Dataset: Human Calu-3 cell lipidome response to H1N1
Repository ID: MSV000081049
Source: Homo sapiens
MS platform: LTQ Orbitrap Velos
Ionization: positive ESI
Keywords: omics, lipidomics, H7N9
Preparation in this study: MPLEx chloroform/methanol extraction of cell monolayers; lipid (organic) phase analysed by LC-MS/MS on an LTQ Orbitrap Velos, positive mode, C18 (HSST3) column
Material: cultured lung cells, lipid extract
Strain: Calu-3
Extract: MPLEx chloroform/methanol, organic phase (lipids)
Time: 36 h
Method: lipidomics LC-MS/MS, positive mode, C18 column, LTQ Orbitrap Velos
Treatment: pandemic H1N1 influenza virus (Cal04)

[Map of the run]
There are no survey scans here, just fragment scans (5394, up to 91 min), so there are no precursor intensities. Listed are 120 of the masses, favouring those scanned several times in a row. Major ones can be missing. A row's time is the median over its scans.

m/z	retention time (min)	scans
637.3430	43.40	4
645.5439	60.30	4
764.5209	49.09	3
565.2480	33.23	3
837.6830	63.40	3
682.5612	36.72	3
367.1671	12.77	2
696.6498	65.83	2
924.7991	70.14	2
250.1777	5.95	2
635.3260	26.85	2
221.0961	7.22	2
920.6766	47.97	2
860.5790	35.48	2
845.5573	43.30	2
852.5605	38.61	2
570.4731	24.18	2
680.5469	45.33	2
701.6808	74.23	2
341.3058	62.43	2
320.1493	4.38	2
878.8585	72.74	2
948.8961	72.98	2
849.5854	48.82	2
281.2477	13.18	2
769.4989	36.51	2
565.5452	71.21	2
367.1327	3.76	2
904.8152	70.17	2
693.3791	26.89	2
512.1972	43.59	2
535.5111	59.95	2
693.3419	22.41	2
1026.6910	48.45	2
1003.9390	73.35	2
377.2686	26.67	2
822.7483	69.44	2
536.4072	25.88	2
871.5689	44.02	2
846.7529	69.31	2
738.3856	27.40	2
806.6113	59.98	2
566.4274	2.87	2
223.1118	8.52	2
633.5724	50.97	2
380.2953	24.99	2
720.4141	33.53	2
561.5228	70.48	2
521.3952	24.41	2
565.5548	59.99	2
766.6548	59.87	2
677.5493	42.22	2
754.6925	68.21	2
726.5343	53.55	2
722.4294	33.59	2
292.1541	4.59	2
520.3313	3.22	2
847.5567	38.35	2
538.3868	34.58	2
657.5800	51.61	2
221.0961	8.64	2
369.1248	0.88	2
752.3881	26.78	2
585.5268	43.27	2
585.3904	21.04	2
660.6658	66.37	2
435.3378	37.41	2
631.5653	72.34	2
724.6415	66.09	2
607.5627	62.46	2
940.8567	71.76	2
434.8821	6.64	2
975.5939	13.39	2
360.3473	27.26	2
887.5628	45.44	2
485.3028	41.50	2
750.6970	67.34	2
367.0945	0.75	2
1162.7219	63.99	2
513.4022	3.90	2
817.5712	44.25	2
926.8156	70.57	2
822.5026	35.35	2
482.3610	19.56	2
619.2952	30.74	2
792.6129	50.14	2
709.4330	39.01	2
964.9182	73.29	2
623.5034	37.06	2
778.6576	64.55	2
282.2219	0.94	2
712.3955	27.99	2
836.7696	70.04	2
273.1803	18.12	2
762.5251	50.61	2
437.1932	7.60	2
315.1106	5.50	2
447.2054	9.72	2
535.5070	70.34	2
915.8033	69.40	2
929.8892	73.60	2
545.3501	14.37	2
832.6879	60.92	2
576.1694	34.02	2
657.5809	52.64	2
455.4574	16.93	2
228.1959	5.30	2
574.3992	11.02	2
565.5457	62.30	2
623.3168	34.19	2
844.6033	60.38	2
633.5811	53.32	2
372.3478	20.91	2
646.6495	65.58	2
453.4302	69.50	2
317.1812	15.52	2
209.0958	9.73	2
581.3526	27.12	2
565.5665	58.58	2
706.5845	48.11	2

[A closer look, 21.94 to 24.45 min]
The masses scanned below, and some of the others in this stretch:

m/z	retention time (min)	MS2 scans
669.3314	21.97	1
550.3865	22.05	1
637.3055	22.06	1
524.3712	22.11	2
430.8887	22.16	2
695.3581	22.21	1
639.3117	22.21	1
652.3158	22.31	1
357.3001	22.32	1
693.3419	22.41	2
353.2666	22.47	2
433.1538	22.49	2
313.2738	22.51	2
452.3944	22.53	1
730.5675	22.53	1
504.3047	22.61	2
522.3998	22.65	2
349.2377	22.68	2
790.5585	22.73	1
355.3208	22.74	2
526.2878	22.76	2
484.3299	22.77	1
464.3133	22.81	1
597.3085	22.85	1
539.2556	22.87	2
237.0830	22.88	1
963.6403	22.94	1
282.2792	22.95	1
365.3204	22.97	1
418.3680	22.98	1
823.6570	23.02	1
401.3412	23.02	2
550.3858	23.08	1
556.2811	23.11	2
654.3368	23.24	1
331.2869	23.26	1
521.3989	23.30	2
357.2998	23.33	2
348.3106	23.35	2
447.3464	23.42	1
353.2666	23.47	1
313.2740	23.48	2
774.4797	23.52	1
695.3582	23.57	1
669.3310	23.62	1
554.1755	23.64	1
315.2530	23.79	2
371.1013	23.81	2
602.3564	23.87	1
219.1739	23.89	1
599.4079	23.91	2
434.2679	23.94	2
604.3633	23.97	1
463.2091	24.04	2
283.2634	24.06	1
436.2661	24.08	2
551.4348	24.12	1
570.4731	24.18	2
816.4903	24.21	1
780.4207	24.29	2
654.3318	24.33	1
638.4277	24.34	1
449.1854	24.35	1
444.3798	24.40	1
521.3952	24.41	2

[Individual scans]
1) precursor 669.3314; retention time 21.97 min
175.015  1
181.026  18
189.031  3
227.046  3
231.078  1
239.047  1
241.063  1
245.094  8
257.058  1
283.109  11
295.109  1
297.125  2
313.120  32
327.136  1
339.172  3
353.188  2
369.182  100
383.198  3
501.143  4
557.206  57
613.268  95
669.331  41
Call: Neutral losses: C4H8 to 613.268. Formula candidates: C41H46N2NaO5+, score 0.13.

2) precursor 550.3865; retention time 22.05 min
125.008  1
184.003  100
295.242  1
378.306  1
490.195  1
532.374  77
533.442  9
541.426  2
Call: Tentative composition C28H57NO7P+. A better scan would help confirm this.

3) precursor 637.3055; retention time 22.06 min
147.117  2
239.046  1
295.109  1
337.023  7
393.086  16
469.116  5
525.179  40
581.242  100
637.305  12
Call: Neutral losses: C4H8 to 581.242. Formula candidates: C27H50NaO15+, score 0.38.

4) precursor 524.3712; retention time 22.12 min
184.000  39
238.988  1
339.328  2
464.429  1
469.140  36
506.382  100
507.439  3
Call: The ion is C26H55NO7P+. Some main peaks are unassigned, so the spectrum may be mixed.

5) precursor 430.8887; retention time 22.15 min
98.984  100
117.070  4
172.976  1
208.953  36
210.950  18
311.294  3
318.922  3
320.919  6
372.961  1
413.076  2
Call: Likely inorganic or metal-containing ion.

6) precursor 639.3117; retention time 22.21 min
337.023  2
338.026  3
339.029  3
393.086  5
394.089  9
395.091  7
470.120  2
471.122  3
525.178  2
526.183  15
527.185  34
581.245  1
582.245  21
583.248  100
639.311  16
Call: Neutral losses: C4H8 to 583.248.

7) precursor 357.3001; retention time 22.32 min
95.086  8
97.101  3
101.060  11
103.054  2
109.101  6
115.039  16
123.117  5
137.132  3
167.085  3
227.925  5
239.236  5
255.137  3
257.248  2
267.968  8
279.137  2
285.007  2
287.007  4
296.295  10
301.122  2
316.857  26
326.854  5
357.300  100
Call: Tentative composition C21H41O4+. A better scan would help confirm this.

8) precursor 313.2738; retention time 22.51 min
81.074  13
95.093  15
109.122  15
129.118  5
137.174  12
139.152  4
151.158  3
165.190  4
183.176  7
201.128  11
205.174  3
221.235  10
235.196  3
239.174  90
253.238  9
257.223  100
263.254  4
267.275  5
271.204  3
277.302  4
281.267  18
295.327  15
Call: The ion is C19H37O3+. A better scan would help confirm this.

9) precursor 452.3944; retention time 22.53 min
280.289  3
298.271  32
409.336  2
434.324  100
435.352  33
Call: Tentative composition C24H54NO6+. A better scan would help confirm this. Some main peaks are unassigned, so the spectrum may be mixed.

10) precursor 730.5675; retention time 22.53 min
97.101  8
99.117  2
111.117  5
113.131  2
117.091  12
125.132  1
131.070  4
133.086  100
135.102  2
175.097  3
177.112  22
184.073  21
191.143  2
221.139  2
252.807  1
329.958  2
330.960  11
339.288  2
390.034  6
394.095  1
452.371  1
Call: [M+NH4]+ of C37H76O12; a weak lead is CCCCCCCCCCCCCCCOCCOCCOCCOCCOCCOCCOCCOCCOCCOCCOCCO or something close to it. Likely class: Organooxygen compounds.
Fragment ions: 97.101 C7H13+; 111.117 C8H15+; 117.091 C6H13O2+; 131.070 C6H11O3+; 133.086 C6H13O3+; 177.112 C8H17O4+

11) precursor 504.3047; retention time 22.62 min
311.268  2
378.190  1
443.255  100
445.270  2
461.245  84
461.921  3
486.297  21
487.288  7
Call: Probably LPE 18:0, C23H48NO7P, as [M+Na]+. A better scan would help confirm this.
Fragment ions: 443.255 C21H41NaO6P+ (C2H7NO lost); 486.297 C23H46NNaO6P+ (H2O lost)

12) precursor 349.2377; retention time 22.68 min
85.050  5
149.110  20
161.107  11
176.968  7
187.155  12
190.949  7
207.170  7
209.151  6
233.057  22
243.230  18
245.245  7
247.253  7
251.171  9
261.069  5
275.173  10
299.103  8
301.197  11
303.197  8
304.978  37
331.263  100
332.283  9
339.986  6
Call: Tentative composition C21H33O4+. A better scan would help confirm this.

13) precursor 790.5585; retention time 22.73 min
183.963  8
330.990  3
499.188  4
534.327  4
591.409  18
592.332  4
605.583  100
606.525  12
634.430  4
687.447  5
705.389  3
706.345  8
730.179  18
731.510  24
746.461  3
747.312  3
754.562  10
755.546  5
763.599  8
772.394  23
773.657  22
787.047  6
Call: Tentative composition C42H81NO10P+.
Fragment ions: 183.963 C2H3NO7P+; 605.583 C40H77O3+; 606.525 C41H68NO2+; 731.510 C39H74NO9P+•

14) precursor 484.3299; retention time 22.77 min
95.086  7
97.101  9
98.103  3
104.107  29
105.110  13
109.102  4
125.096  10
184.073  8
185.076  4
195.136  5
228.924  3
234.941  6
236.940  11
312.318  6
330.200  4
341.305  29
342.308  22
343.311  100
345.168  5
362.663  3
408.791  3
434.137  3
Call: Neutral losses: C2H8NO4P to 343.311. By mass alone: 125.096 C8H13O+, 104.107 C5H14NO+, 97.101 C7H13+, 95.086 C7H11+. Often a marker: 104.107 (choline); isomers are possible.

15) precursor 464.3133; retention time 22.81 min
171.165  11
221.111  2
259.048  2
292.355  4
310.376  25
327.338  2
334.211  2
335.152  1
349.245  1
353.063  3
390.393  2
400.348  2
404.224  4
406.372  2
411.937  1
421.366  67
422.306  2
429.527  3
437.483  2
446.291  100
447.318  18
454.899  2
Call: The ion is C23H47NO6P+. A better scan would help confirm this. Some main peaks are unassigned, so the spectrum may be mixed.

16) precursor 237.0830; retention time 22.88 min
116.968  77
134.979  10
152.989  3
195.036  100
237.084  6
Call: Likely inorganic or metal-containing ion.

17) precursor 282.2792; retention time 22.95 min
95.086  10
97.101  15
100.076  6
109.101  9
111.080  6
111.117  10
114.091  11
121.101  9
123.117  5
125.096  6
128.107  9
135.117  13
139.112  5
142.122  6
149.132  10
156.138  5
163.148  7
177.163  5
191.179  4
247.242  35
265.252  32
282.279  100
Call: Tentatively the lipid FA 18:1 amide (C18H35NO, [M+H]+).
Fragment ions: 95.086 C7H11+; 97.101 C7H13+; 100.076 C5H10NO+; 109.101 C8H13+; 111.080 C7H11O+; 111.117 C8H15+; 114.091 C6H12NO+; 121.101 C9H13+; 123.117 C9H15+; 125.096 C8H13O+; 128.107 C7H14NO+; 135.117 C10H15+; 139.112 C9H15O+; 142.122 C8H16NO+; 149.132 C11H17+; 156.138 C9H18NO+; 247.242 C18H31+ (H2O + NH3 lost); 265.252 C18H33O+ (NH3 lost); 282.279 C18H36NO+ (precursor)

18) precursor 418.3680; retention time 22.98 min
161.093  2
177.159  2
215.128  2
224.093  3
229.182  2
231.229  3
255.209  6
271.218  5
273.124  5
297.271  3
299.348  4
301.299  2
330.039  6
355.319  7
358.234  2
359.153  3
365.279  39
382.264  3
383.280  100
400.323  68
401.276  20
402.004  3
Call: Tentative composition C27H48NO2+. Some main peaks are unassigned, so the spectrum may be mixed.

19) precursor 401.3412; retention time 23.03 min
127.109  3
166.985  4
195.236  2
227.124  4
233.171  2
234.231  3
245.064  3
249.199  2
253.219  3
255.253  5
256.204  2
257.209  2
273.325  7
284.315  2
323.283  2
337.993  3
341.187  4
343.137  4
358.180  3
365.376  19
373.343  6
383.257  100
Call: The ion is C27H45O2+. A better scan would help confirm this. Some main peaks are unassigned, so the spectrum may be mixed.

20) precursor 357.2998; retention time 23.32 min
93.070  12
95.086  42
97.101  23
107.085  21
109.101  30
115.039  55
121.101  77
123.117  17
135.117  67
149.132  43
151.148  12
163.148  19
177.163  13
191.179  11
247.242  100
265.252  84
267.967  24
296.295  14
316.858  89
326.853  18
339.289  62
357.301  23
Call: C21H41O4+; most likely C21H40O4 as [M+H]+. No structure assigned. Likely class: Glycerolipids.
Fragment ions: 93.070 C7H9+; 95.086 C7H11+; 97.101 C7H13+; 107.085 C8H11+; 109.101 C8H13+; 115.039 C5H7O3+; 121.101 C9H13+; 123.117 C9H15+; 135.117 C10H15+; 149.132 C11H17+; 151.148 C11H19+; 163.148 C12H19+; 177.163 C13H21+; 191.179 C14H23+; 247.242 C18H31+; 265.252 C18H33O+ (C3H8O3 lost); 339.289 C21H39O3+ (H2O lost); 357.301 C21H41O4+ (precursor)

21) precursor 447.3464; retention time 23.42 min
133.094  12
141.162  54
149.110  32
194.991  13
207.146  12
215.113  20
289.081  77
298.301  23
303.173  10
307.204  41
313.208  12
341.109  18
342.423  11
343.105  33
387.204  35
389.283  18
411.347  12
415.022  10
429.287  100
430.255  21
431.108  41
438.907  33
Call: Tentative composition C28H47O4+. A better scan would help confirm this. Some main peaks are unassigned, so the spectrum may be mixed.

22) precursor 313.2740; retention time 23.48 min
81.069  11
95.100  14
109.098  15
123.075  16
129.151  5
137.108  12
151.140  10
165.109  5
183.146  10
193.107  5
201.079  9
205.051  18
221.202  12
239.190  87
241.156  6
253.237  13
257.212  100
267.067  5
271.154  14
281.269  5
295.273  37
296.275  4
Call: Tentative composition C19H37O3+.

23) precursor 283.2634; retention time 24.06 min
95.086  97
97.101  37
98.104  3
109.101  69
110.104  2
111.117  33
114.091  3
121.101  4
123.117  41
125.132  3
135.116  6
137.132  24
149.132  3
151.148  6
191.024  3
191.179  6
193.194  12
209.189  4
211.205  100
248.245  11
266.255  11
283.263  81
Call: The ion is C18H35O2+.
Fragment ions: 95.086 C7H11+; 97.101 C7H13+; 109.101 C8H13+; 111.117 C8H15+; 121.101 C9H13+; 123.117 C9H15+; 135.116 C10H15+; 137.132 C10H17+; 151.148 C11H19+; 193.194 C14H25+ (C4H10O2 lost); 211.205 C14H27O+ (C4H8O lost); 283.263 C18H35O2+ (precursor)

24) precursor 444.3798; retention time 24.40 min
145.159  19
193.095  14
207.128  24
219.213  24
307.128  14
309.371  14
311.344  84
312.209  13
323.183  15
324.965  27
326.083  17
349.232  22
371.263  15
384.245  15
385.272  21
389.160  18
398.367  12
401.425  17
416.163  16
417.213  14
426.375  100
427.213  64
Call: By mass alone: 145.159 C9H21O+.

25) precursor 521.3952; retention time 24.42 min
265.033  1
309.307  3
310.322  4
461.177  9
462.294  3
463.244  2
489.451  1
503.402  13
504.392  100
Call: Formula candidates: C30H53N2O5+, score 0.11.

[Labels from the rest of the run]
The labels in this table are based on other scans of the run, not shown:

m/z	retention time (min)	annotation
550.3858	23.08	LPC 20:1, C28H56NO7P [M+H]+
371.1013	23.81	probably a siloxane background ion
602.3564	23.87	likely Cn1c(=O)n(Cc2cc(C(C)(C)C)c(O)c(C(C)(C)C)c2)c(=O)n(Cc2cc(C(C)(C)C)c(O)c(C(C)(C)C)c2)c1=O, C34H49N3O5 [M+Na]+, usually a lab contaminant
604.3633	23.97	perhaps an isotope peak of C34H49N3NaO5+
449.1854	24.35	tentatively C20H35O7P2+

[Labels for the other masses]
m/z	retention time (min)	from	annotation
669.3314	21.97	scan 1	no label
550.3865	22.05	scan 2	tentatively C28H57NO7P+
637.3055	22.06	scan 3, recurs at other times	no label (perhaps background, or a peak's tail)
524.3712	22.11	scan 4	probably C26H55NO7P+ (the spectrum may be mixed)
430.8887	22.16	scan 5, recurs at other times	probably an inorganic or metal-containing ion (perhaps background, or a peak's tail)
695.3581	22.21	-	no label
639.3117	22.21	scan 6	no label
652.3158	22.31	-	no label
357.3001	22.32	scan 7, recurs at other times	tentatively C21H41O4+ (perhaps background, or a peak's tail)
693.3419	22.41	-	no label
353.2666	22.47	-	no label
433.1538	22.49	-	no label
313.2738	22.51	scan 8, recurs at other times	probably C19H37O3+ (perhaps background, or a peak's tail)
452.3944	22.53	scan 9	tentatively C24H54NO6+ (the spectrum may be mixed)
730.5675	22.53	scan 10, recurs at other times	tentatively CCCCCCCCCCCCCCCOCCOCCOCCOCCOCCOCCOCCOCCOCCOCCOCCO or an isomer, C37H76O12 [M+NH4]+, usually a lab contaminant (perhaps background, or a peak's tail)
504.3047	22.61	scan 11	likely LPE 18:0, C23H48NO7P [M+Na]+
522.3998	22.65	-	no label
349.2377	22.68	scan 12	tentatively C21H33O4+
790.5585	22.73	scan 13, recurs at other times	tentatively C42H81NO10P+ (perhaps background, or a peak's tail)
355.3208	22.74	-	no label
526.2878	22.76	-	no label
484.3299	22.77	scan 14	no label
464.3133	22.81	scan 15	probably C23H47NO6P+ (the spectrum may be mixed)
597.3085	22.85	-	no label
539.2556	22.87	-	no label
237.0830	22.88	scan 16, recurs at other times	probably an inorganic or metal-containing ion (perhaps background, or a peak's tail)
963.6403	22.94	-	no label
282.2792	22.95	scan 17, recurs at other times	tentatively FA 18:1 amide, C18H35NO [M+H]+, usually a lab contaminant (perhaps background, or a peak's tail)
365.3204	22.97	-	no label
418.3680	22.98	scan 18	tentatively C27H48NO2+ (the spectrum may be mixed)
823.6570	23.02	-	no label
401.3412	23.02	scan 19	probably C27H45O2+ (the spectrum may be mixed)
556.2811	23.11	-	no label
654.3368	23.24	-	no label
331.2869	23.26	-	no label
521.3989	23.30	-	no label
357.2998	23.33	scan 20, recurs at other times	probably C21H40O4 [M+H]+ (perhaps background, or a peak's tail)
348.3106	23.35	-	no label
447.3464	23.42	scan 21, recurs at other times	tentatively C28H47O4+ (the spectrum may be mixed) (perhaps background, or a peak's tail)
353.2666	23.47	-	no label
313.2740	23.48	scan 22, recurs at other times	tentatively C19H37O3+ (perhaps background, or a peak's tail)
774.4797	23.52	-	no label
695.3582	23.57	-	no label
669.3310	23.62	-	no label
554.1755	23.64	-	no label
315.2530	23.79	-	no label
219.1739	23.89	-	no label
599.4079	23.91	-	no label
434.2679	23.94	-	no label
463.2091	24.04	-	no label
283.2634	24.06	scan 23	C18H35O2+
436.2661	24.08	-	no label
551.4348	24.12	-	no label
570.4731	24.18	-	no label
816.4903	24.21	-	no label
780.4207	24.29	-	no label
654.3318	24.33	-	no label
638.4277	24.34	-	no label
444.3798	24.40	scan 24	no label
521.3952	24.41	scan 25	no label